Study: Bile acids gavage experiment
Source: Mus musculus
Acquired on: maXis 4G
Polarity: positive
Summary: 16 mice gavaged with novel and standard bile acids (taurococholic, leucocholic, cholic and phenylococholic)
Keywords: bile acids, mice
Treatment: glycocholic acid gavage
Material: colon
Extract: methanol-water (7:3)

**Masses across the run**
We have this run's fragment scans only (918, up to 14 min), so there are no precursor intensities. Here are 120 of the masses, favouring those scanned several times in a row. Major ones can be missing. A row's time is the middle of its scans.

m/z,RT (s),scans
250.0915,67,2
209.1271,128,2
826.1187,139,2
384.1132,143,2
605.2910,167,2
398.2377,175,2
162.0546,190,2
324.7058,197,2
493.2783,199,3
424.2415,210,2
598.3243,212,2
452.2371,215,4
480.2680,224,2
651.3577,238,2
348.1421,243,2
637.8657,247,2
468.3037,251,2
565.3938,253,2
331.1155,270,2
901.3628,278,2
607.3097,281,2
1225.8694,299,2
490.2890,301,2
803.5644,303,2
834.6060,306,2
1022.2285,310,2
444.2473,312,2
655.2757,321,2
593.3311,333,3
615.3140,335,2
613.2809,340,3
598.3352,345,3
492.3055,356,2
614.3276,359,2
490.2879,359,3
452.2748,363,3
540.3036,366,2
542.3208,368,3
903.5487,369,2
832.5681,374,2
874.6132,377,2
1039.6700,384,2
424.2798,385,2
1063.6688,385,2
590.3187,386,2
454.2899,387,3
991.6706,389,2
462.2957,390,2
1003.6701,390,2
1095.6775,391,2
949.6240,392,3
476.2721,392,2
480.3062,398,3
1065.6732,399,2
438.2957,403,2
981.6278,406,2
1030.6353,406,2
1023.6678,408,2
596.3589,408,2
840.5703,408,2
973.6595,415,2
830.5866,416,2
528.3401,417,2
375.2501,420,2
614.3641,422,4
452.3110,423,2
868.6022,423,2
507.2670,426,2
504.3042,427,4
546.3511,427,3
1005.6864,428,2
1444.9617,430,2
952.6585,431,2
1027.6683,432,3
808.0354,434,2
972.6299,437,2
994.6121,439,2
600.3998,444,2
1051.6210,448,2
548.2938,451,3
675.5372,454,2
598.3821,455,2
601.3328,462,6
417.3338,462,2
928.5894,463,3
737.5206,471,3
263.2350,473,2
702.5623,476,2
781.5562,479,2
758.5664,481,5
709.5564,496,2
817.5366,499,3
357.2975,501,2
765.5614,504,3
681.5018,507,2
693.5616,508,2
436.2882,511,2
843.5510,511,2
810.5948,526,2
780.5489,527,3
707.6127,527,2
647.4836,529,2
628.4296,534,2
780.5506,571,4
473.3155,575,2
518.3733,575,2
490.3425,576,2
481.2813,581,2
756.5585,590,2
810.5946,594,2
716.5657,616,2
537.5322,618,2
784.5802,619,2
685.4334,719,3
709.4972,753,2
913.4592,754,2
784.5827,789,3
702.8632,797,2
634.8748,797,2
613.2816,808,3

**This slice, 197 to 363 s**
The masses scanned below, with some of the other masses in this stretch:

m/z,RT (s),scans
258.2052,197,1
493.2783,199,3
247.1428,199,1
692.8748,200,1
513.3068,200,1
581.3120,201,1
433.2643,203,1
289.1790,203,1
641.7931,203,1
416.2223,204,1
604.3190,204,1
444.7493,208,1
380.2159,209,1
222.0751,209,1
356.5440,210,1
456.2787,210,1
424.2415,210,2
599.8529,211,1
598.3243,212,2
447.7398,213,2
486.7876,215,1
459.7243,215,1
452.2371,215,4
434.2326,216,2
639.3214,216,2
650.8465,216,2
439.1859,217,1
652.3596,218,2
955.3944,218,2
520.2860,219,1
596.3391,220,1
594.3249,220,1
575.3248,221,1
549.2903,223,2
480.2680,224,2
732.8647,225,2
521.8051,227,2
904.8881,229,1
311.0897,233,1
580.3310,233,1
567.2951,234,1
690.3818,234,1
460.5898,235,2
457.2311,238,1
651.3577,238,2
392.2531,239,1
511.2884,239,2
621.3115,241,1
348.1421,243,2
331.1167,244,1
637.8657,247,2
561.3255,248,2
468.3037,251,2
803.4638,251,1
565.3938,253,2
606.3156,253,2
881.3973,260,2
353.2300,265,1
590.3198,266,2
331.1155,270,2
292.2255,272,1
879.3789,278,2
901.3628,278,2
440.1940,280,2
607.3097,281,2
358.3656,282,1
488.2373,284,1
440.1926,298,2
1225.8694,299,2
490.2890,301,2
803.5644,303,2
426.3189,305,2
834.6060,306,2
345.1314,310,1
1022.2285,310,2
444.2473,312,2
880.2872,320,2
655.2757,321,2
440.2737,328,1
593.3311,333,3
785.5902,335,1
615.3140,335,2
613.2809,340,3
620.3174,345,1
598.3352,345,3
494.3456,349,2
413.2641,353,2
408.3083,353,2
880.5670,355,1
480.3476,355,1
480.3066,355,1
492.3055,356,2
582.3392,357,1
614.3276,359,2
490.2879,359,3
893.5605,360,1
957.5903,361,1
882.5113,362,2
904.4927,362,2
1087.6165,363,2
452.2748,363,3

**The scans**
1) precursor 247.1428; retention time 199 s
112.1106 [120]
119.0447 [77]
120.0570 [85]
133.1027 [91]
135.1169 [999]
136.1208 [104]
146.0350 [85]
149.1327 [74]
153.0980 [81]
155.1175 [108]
Tentative composition C14H19N2O2+. Estimated probability 0.82.
Fragment ions:
  135.1169: C10H15+ loss of C4H4N2O2
  149.1327: C11H17+ loss of C3H2N2O2
  155.1175: C8H15N2O+ loss of C6H4O

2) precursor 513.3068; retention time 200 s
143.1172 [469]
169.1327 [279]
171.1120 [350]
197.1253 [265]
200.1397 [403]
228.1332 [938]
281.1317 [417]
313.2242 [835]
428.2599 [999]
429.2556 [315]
Not annotated.

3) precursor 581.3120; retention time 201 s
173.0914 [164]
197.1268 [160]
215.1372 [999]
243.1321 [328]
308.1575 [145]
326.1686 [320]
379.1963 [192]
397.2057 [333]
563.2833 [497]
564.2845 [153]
Ranked ion formulas (unconfirmed): C30H39F2N8O2+, score 0.86. Top candidate: [M+H]+ of C30H38F2N8O2. Under C30H39F2N8O2+: assigned product ions: 379.1963 C24H25F2N2+, 326.1686 C16H22F2N3O2+, 308.1575 C16H20F2N3O+.

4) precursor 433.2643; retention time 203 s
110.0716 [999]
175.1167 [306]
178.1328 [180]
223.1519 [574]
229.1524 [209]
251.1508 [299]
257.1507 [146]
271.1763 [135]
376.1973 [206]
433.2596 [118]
Not annotated.

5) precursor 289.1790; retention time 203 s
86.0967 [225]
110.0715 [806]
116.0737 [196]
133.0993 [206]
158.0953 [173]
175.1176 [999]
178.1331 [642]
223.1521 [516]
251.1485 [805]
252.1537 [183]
Fragments with one fitting formula: 86.0967 C5H12N+. Possible markers: 86.0967 (leucine or isoleucine immonium).

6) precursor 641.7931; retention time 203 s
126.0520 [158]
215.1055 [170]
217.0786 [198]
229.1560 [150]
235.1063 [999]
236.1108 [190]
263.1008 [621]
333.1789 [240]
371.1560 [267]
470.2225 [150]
No annotation.

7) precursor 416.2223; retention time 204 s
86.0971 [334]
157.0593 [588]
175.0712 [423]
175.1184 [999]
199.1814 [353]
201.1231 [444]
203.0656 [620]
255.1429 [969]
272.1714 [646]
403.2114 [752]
Fragments with one fitting formula: 86.0971 C5H12N+. Possible markers: 86.0971 (leucine or isoleucine immonium).

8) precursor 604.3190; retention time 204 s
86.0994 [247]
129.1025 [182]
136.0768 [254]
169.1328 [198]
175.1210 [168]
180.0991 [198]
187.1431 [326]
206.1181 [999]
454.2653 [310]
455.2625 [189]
Fragments with one fitting formula: 129.1025 C6H13N2O+.

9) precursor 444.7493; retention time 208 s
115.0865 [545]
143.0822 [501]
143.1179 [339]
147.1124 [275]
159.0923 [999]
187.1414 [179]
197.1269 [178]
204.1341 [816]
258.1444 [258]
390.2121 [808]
Fragments with one fitting formula: 159.0923 C10H11N2+, 147.1124 C6H15N2O2+, 143.1179 C7H15N2O+, 115.0865 C5H11N2O+. Possible markers: 159.0923 (tryptophan immonium).

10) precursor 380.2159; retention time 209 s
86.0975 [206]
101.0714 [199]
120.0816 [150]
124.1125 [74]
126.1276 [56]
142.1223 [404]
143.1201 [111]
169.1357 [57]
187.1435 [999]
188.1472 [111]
Likely formula C19H29N3O5 ([M+H]+, ion C19H30N3O5+). Estimated probability 0.91. Likely class: Polypeptides.
Fragment ions:
  101.0714: C4H9N2O+
  120.0816: C8H10N+
  124.1125: C8H14N+
  126.1276: C8H16N+
  142.1223: C8H16NO+
  187.1435: C9H19N2O2+ loss of C10H11NO3
Possible structures for C19H29N3O5 [M+H]+ (probability):
  0.12 Thr-Leu-Phe, CC(C)CC(NC(=O)C(N)C(C)O)C(=O)NC(Cc1ccccc1)C(=O)O
  0.11 Thr-Ile-Phe, CCC(C)C(NC(=O)C(N)C(C)O)C(=O)NC(Cc1ccccc1)C(=O)O
  0.77 none of these

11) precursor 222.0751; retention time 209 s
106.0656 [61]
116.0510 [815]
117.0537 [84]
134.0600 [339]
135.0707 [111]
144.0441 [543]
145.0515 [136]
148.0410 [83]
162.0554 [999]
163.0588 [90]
Tentative composition C11H12NO4+. The call may need more than this one scan. Estimated probability 0.59.
Fragment ions:
  106.0656: C7H8N+ loss of C4H4O4
  134.0600: C8H8NO+ loss of C3H4O3
  144.0441: C9H6NO+ loss of C2H6O3
  145.0515: C9H7NO+•
  162.0554: C9H8NO2+ loss of C2H4O2
Possible structures for C11H11NO4 [M+H]+ (probability):
  0.12 3,5-dihydroxy-3-(2-oxopropyl)-1H-indol-2-one, CC(=O)CC1(O)C(=O)Nc2ccc(O)cc21
  0.08 Methyl 5-hydroxyoxindole-3-acetate, COC(=O)CC1C(=O)Nc2ccc(O)cc21
  0.80 none of these

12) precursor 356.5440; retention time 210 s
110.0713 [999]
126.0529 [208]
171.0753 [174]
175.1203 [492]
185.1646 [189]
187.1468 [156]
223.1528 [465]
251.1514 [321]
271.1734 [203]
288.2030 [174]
Fragments with one fitting formula: 110.0713 C5H8N3+. Possible markers: 110.0713 (histidine immonium).

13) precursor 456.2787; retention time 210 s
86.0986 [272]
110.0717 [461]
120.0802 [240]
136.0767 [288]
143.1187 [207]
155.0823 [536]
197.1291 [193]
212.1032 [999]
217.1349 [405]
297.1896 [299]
Tentative composition C21H38N5O6+. A better scan would help confirm this. Estimated probability 0.70.
Fragment ions:
  110.0717: C5H8N3+
  120.0802: C8H10N+
  136.0767: C8H10NO+
  143.1187: C7H15N2O+
  155.0823: C7H11N2O2+
  197.1291: C10H17N2O2+
  212.1032: C9H14N3O3+

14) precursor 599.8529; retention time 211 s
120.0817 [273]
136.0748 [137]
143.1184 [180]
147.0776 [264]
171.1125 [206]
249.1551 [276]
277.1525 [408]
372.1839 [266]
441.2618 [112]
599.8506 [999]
Fragments with one fitting formula: 143.1184 C7H15N2O+.

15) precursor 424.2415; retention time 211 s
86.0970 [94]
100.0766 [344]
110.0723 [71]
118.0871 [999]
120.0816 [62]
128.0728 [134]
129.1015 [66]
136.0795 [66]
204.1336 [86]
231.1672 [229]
Fragments with one fitting formula: 120.0816 C8H10N+, 86.0970 C5H12N+.

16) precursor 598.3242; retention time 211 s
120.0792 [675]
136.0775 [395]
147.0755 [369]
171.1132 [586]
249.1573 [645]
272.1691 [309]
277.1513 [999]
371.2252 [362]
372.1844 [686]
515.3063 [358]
No confident match or formula.

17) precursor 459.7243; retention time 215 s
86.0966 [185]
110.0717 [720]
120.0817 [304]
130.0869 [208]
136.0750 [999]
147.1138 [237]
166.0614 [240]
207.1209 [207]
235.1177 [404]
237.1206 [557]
Fragments with one fitting formula: 130.0869 C6H12NO2+, 86.0966 C5H12N+. Possible markers: 86.0966 (leucine or isoleucine immonium).

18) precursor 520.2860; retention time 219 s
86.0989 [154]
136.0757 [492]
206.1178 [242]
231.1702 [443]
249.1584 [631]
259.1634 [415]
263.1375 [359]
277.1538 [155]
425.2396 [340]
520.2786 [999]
Fragments with one fitting formula: 136.0757 C8H10NO+. Possible markers: 136.0757 (tyrosine immonium).

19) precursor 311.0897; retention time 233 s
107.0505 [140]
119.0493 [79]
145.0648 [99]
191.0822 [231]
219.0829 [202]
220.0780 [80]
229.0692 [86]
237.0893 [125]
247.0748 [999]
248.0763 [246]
The ion is C18H15O5+. Estimated probability 0.95.
Fragment ions:
  119.0493: C8H7O+ loss of C10H8O4
  145.0648: C10H9O+ loss of C8H6O4
  247.0748: C17H11O2+ loss of CH2O2 + H2O

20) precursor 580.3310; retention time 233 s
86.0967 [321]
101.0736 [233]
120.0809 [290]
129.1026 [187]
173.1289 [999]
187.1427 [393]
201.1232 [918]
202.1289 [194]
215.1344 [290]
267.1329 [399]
Tentative composition C28H46N5O8+. Estimated probability 0.80.
Fragment ions:
  86.0967: C5H12N+
  120.0809: C8H10N+
  129.1026: C6H13N2O+
  173.1289: C8H17N2O2+
  201.1232: C9H17N2O3+
Possible structures for C28H45N5O8 [M+H]+ (probability):
  0.04 CC(C)CC(NC(=O)C(CCCCN)NC(=O)C(C)O)C(=O)NC(C(=O)NC(Cc1ccccc1)C(=O)O)C(C)O (in silico)
  0.04 CCC(C)C(NC(=O)C(N)C(C)O)C(=O)NC(C(=O)NC(CCO)C(=O)NC(Cc1ccccc1)C(=O)O)C(C)C (in silico)
  0.03 CCC(C)C(NC(=O)C(N)C(C)O)C(=O)NC(C(=O)NC(CO)C(=O)NC(Cc1ccccc1)C(=O)O)C(C)CC (in silico)
  0.89 none of these

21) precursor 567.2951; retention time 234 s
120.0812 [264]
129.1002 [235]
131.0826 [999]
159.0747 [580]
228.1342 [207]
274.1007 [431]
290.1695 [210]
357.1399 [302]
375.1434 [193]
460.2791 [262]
Fragments with one fitting formula: 120.0812 C8H10N+. Possible markers: 120.0812 (phenylalanine immonium).

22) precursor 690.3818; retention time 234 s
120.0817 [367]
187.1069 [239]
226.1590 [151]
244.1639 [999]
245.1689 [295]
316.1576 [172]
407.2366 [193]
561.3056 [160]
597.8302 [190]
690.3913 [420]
Not annotated.

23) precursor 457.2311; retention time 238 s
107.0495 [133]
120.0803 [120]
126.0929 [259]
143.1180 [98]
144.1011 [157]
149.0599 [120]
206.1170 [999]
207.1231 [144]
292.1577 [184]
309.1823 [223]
Fragments with one fitting formula: 143.1180 C7H15N2O+, 120.0803 C8H10N+, 107.0495 C7H7O+.

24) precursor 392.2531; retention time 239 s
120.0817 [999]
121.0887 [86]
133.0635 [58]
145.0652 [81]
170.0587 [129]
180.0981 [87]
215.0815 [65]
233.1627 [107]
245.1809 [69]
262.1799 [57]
Tentative composition C21H34N3O4+. Estimated probability 0.54.
Fragment ions:
  120.0817: C8H10N+
  145.0652: C10H9O+
  180.0981: C5H14N3O4+
  215.0815: C12H11N2O2+
  262.1799: C16H24NO2+ loss of C5H10N2O2
Possible structures for C21H33N3O4 [M+H]+ (probability):
  0.16 Phe-Leu-Leu, CC(C)CC(NC(=O)C(CC(C)C)NC(=O)C(N)Cc1ccccc1)C(=O)O
  0.04 Phe-Ile-Leu, CCC(C)C(NC(=O)C(N)Cc1ccccc1)C(=O)NC(CC(C)C)C(=O)O
  0.04 Phe-Leu-Ile, CCC(C)C(NC(=O)C(CC(C)C)NC(=O)C(N)Cc1ccccc1)C(=O)O
  0.03 Ile-Phe-Leu, CCC(C)C(N)C(=O)NC(Cc1ccccc1)C(=O)NC(CC(C)C)C(=O)O
  0.73 none of these

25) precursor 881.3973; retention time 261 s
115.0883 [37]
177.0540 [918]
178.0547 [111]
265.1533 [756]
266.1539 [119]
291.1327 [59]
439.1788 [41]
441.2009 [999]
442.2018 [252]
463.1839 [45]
The ion is C48H57N4O12+. Estimated probability 0.97.
Fragment ions:
  177.0540: C10H9O3+
  291.1327: C15H19N2O4+
  441.2009: C24H29N2O6+

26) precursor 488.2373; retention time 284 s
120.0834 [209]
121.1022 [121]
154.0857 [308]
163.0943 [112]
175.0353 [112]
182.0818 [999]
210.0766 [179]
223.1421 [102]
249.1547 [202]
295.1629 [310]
No annotation.

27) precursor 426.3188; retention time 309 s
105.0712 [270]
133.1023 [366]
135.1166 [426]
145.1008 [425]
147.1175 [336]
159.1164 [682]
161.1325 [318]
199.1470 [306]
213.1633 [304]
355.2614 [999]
The ion is C24H44NO5+. Estimated probability 1.00.
Fragment ions:
  135.1166: C10H15+
  145.1008: C11H13+
  147.1175: C11H15+
  159.1164: C12H15+
  161.1325: C12H17+
  213.1633: C16H21+
  355.2614: C24H35O2+

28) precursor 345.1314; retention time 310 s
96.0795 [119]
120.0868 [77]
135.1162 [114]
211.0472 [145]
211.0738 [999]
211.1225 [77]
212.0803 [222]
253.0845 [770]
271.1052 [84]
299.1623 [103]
Fragments with one fitting formula: 135.1162 C10H15+.

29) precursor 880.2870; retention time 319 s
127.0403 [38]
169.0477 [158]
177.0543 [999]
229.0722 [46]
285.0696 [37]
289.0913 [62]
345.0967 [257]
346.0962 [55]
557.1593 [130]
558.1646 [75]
COc1cc(C=CC(=O)OCC2OC(COC(C)=O)(OC3OC(COC(C)=O)C(OC(C)=O)C(O)C3OC(C)=O)C(OC(=O)C=Cc3ccc(O)c(OC)c3)C2O)ccc1O or a close isomer (C40H46O21, [M+NH4]+). Estimated probability 0.95. Likely class: Carboxylic acids and derivatives.
Fragment ions:
  177.0543: C10H9O3+
  289.0913: C12H17O8+
  345.0967: C18H17O7+
  557.1593: C20H31NO17+•
  558.1646: C20H32NO17+
Possible structures for C40H46O21 [M+NH4]+ (probability):
  0.40 COc1cc(C=CC(=O)OCC2OC(COC(C)=O)(OC3OC(COC(C)=O)C(OC(C)=O)C(O)C3OC(C)=O)C(OC(=O)C=Cc3ccc(O)c(OC)c3)C2O)ccc1O
  0.23 COc1cc(C=CC(=O)OCC2OC(COC(C)=O)(OC3OC(COC(C)=O)C(O)C(OC(C)=O)C3OC(C)=O)C(OC(=O)C=Cc3ccc(O)c(OC)c3)C2O)ccc1O
  0.17 COc1cc(C=CC(=O)OCC2OC(COC(C)=O)(OC3OC(COC(C)=O)C(OC(C)=O)C(OC(C)=O)C3O)C(OC(=O)C=Cc3ccc(O)c(OC)c3)C2O)ccc1O
  0.20 none of these

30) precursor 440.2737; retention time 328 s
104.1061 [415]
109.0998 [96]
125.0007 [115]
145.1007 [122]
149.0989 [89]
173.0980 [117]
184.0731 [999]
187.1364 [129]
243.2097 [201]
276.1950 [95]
[M+H]+ of LPC 12:0, C20H42NO7P (rule-based lipid annotation).
Fragment ions:
  104.1061: C5H14NO+
  125.0007: C2H6O4P+
  145.1007: C11H13+
  184.0731: C5H15NO4P+
  187.1364: C13H17N+•
  243.2097: C18H27+
  276.1950: C17H26NO2+

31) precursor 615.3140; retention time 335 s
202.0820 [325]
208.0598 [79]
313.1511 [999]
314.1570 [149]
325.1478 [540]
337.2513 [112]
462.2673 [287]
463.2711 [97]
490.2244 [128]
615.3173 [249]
[M+Na]+ of C33H44N4O6; best candidate, uncertain: Urobilinogen, CCC1=C(C)C(Cc2[nH]c(Cc3[nH]c(CC4NC(=O)C(C)=C4CC)c(C)c3CCC(=O)O)c(CCC(=O)O)c2C)NC1=O. A better scan would help confirm this. Estimated probability 0.69.
Fragment ions:
  202.0820: C7H12N3O4+
  208.0598: C10H10NO4+
  325.1478: C12H22N4NaO5+
  462.2673: C32H34N2O+•
  490.2244: C29H32NO6+ loss of C4H12N3Na
  615.3173: C33H44N4NaO6+ (precursor)
Possible structures for C33H44N4O6 [M+Na]+ (probability):
  0.69 Urobilinogen, CCC1=C(C)C(Cc2[nH]c(Cc3[nH]c(CC4NC(=O)C(C)=C4CC)c(C)c3CCC(=O)O)c(CCC(=O)O)c2C)NC1=O
  0.07 CCC1=C(C)C(Cc2[nH]c(Cc3[nH]c(CC4NC(=O)C(CC)=C4C)c(C)c3CCC(=O)O)c(CCC(=O)O)c2C)NC1=O
  0.24 none of these

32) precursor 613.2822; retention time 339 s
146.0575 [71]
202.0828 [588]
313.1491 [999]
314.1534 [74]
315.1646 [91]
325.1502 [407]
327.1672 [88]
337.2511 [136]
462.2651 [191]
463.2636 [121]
Likely formula C26H45NO10S2 ([M+NH4]+, ion C26H49N2O10S2+). A better scan would help confirm this. Estimated probability 0.75.
Fragment ions:
  315.1646: C12H27O9+
  327.1672: C14H31O4S2+
Possible structures for C26H45NO10S2 [M+NH4]+ (probability):
  0.20 3-Sulfocholyltaurine, CC(CCC(=O)NCCS(=O)(=O)O)C1CCC2C3C(O)CC4CC(OS(=O)(=O)O)CCC4(C)C3CC(O)C12C
  0.10 CC(CCC(=O)NCCS(=O)(=O)O)C1CCC2C3C(OS(=O)(=O)O)CC4CC(O)CCC4(C)C3CC(O)C12C
  0.70 none of these

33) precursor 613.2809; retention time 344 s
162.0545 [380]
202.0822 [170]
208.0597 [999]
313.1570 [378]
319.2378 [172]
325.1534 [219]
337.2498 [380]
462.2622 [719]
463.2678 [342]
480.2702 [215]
[M+NH4]+ of C26H45NO10S2; a weak lead is 3-Sulfocholyltaurine, CC(CCC(=O)NCCS(=O)(=O)O)C1CCC2C3C(O)CC4CC(OS(=O)(=O)O)CCC4(C)C3CC(O)C12C or something close to it. Estimated probability 0.51. Likely class: Steroids and steroid derivatives. A better scan would help confirm this.
Fragment ions:
  162.0545: C9H8NO2+
  208.0597: C10H10NO4+
  313.1570: C15H25N2O3S+
  319.2378: C19H31N2O2+
  325.1534: C19H21N2O3+
  337.2498: C19H33N2O3+
Possible structures for C26H45NO10S2 [M+NH4]+ (probability):
  0.22 3-Sulfocholyltaurine, CC(CCC(=O)NCCS(=O)(=O)O)C1CCC2C3C(O)CC4CC(OS(=O)(=O)O)CCC4(C)C3CC(O)C12C
  0.11 CC(CCC(=O)NCCS(=O)(=O)O)C1CCC2C3C(OS(=O)(=O)O)CC4CC(O)CCC4(C)C3CC(O)C12C
  0.67 none of these

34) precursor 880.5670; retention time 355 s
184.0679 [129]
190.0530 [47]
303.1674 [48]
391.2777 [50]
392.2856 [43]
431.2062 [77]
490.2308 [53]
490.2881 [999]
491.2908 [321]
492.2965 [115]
Tentative composition C48H83NO11P+. Estimated probability 0.54.

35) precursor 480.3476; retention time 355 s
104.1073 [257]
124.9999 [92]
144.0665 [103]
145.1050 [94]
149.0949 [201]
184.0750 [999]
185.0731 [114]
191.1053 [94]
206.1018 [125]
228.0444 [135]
Fragments with one fitting formula: 104.1073 C5H14NO+. Possible markers: 104.1073 (choline).

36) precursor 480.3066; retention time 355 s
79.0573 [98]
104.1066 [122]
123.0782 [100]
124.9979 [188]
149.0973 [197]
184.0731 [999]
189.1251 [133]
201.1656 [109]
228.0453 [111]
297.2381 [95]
Lipid: LPC 15:1 (C23H46NO7P, [M+H]+).
Fragment ions:
  104.1066: C5H14NO+
  184.0731: C5H15NO4P+

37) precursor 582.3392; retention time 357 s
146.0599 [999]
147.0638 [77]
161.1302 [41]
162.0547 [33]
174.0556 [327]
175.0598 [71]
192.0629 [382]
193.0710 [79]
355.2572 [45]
Likely formula C34H47NO7 ([M+H]+, ion C34H48NO7+). Estimated probability 0.93. Likely class: Steroids and steroid derivatives.
Fragment ions:
  146.0599: C9H8NO+
  174.0556: C10H8NO2+
  193.0710: C7H13O6+
Possible structures for C34H47NO7 [M+H]+ (probability):
  0.17 CC(CCC(=O)O)C1CCC2C3C(O)CC4CC(OC(=O)CC5C(=O)Nc6ccccc65)CCC4(C)C3CC(O)C12C (in silico)
  0.83 none of these

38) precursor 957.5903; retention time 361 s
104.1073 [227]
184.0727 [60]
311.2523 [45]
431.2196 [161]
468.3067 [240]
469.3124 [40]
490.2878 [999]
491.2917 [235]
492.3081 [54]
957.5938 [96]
The ion is C44H92N2NaO14P2+. Estimated probability 0.95. Likely class: Glycerophospholipids.
Fragment ions:
  104.1073: C5H14NO+
  957.5938: C44H92N2NaO14P2+ (precursor)

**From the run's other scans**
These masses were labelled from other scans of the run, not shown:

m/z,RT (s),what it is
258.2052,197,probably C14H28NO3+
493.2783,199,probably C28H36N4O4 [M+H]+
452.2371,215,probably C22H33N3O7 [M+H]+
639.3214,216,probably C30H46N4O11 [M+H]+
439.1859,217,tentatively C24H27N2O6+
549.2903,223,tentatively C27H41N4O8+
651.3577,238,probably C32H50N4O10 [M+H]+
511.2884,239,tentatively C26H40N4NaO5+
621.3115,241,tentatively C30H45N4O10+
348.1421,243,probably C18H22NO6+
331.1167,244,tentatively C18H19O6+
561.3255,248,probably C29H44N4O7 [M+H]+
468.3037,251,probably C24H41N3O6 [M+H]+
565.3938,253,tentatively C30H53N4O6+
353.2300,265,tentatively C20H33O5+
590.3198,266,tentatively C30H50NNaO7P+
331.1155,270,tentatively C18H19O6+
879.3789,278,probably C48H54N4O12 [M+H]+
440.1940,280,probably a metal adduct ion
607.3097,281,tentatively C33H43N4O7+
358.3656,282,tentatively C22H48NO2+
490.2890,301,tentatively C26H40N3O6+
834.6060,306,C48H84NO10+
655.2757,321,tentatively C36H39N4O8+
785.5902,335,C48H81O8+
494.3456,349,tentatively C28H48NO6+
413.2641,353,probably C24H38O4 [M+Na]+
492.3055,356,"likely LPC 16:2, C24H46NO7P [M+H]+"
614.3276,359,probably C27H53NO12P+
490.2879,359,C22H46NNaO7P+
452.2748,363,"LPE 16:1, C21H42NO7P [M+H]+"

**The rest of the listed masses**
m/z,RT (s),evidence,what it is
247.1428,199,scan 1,tentatively C14H19N2O2+
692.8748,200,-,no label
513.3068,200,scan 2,no label
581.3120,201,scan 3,no label
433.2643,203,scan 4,no label
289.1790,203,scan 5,no label
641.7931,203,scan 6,no label
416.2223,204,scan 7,no label
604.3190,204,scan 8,no label
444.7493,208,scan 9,no label
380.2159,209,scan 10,probably C19H29N3O5 [M+H]+
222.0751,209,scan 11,tentatively C11H12NO4+
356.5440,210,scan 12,no label
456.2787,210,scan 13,tentatively C21H38N5O6+
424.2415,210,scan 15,no label
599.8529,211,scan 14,no label
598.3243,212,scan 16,no label
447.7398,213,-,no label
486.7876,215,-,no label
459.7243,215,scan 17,no label
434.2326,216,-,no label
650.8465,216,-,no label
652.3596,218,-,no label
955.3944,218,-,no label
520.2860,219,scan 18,no label
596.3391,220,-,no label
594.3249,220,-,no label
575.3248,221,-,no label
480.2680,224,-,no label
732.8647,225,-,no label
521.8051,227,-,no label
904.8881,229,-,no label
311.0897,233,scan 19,C18H15O5+
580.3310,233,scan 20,tentatively C28H46N5O8+
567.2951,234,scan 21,no label
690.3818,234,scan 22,no label
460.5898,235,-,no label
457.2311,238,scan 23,no label
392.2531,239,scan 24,tentatively C21H34N3O4+
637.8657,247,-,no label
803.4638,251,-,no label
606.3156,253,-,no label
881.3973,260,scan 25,C48H57N4O12+
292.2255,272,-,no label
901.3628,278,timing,probably [M+Na]+ of the molecule that gives 879.3789 (C48H54N4O12)
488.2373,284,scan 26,no label
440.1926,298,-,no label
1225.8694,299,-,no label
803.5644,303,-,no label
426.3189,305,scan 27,C24H44NO5+
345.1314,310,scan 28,no label
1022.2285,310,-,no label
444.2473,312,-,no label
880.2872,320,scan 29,"COc1cc(C=CC(=O)OCC2OC(COC(C)=O)(OC3OC(COC(C)=O)C(OC(C)=O)C(O)C3OC(C)=O)C(OC(=O)C=Cc3ccc(O)c(OC)c3)C2O)ccc1O or an isomer, C40H46O21 [M+NH4]+"
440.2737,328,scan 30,"LPC 12:0, C20H42NO7P [M+H]+"
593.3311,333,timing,probably [M+H]+ of the molecule that gives 615.3140 (tentatively Urobilinogen)
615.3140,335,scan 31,"tentatively Urobilinogen, C33H44N4O6 [M+Na]+"
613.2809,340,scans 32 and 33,"tentatively 3-Sulfocholyltaurine or an isomer, C26H45NO10S2 [M+NH4]+"
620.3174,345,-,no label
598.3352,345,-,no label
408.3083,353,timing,probably [M+NH4]+ of the molecule that gives 413.2641 (C24H38O4)
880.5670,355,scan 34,tentatively C48H83NO11P+
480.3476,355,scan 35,no label
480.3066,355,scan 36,"LPC 15:1, C23H46NO7P [M+H]+"
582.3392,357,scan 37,probably C34H47NO7 [M+H]+
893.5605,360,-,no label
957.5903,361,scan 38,C44H92N2NaO14P2+
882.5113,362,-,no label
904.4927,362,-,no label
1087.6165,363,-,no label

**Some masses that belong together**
- At 278 s, 2 masses probably come from one molecule, C48H54N4O12: 879.3789 [M+H]+ and 901.3628 [M+Na]+.
- At 335 s, 2 masses probably come from one molecule, tentatively Urobilinogen (C33H44N4O6): 615.3140 [M+Na]+ and 593.3311 [M+H]+.
- At 353 s, 2 masses probably come from one molecule, C24H38O4: 413.2641 [M+Na]+ and 408.3083 [M+NH4]+.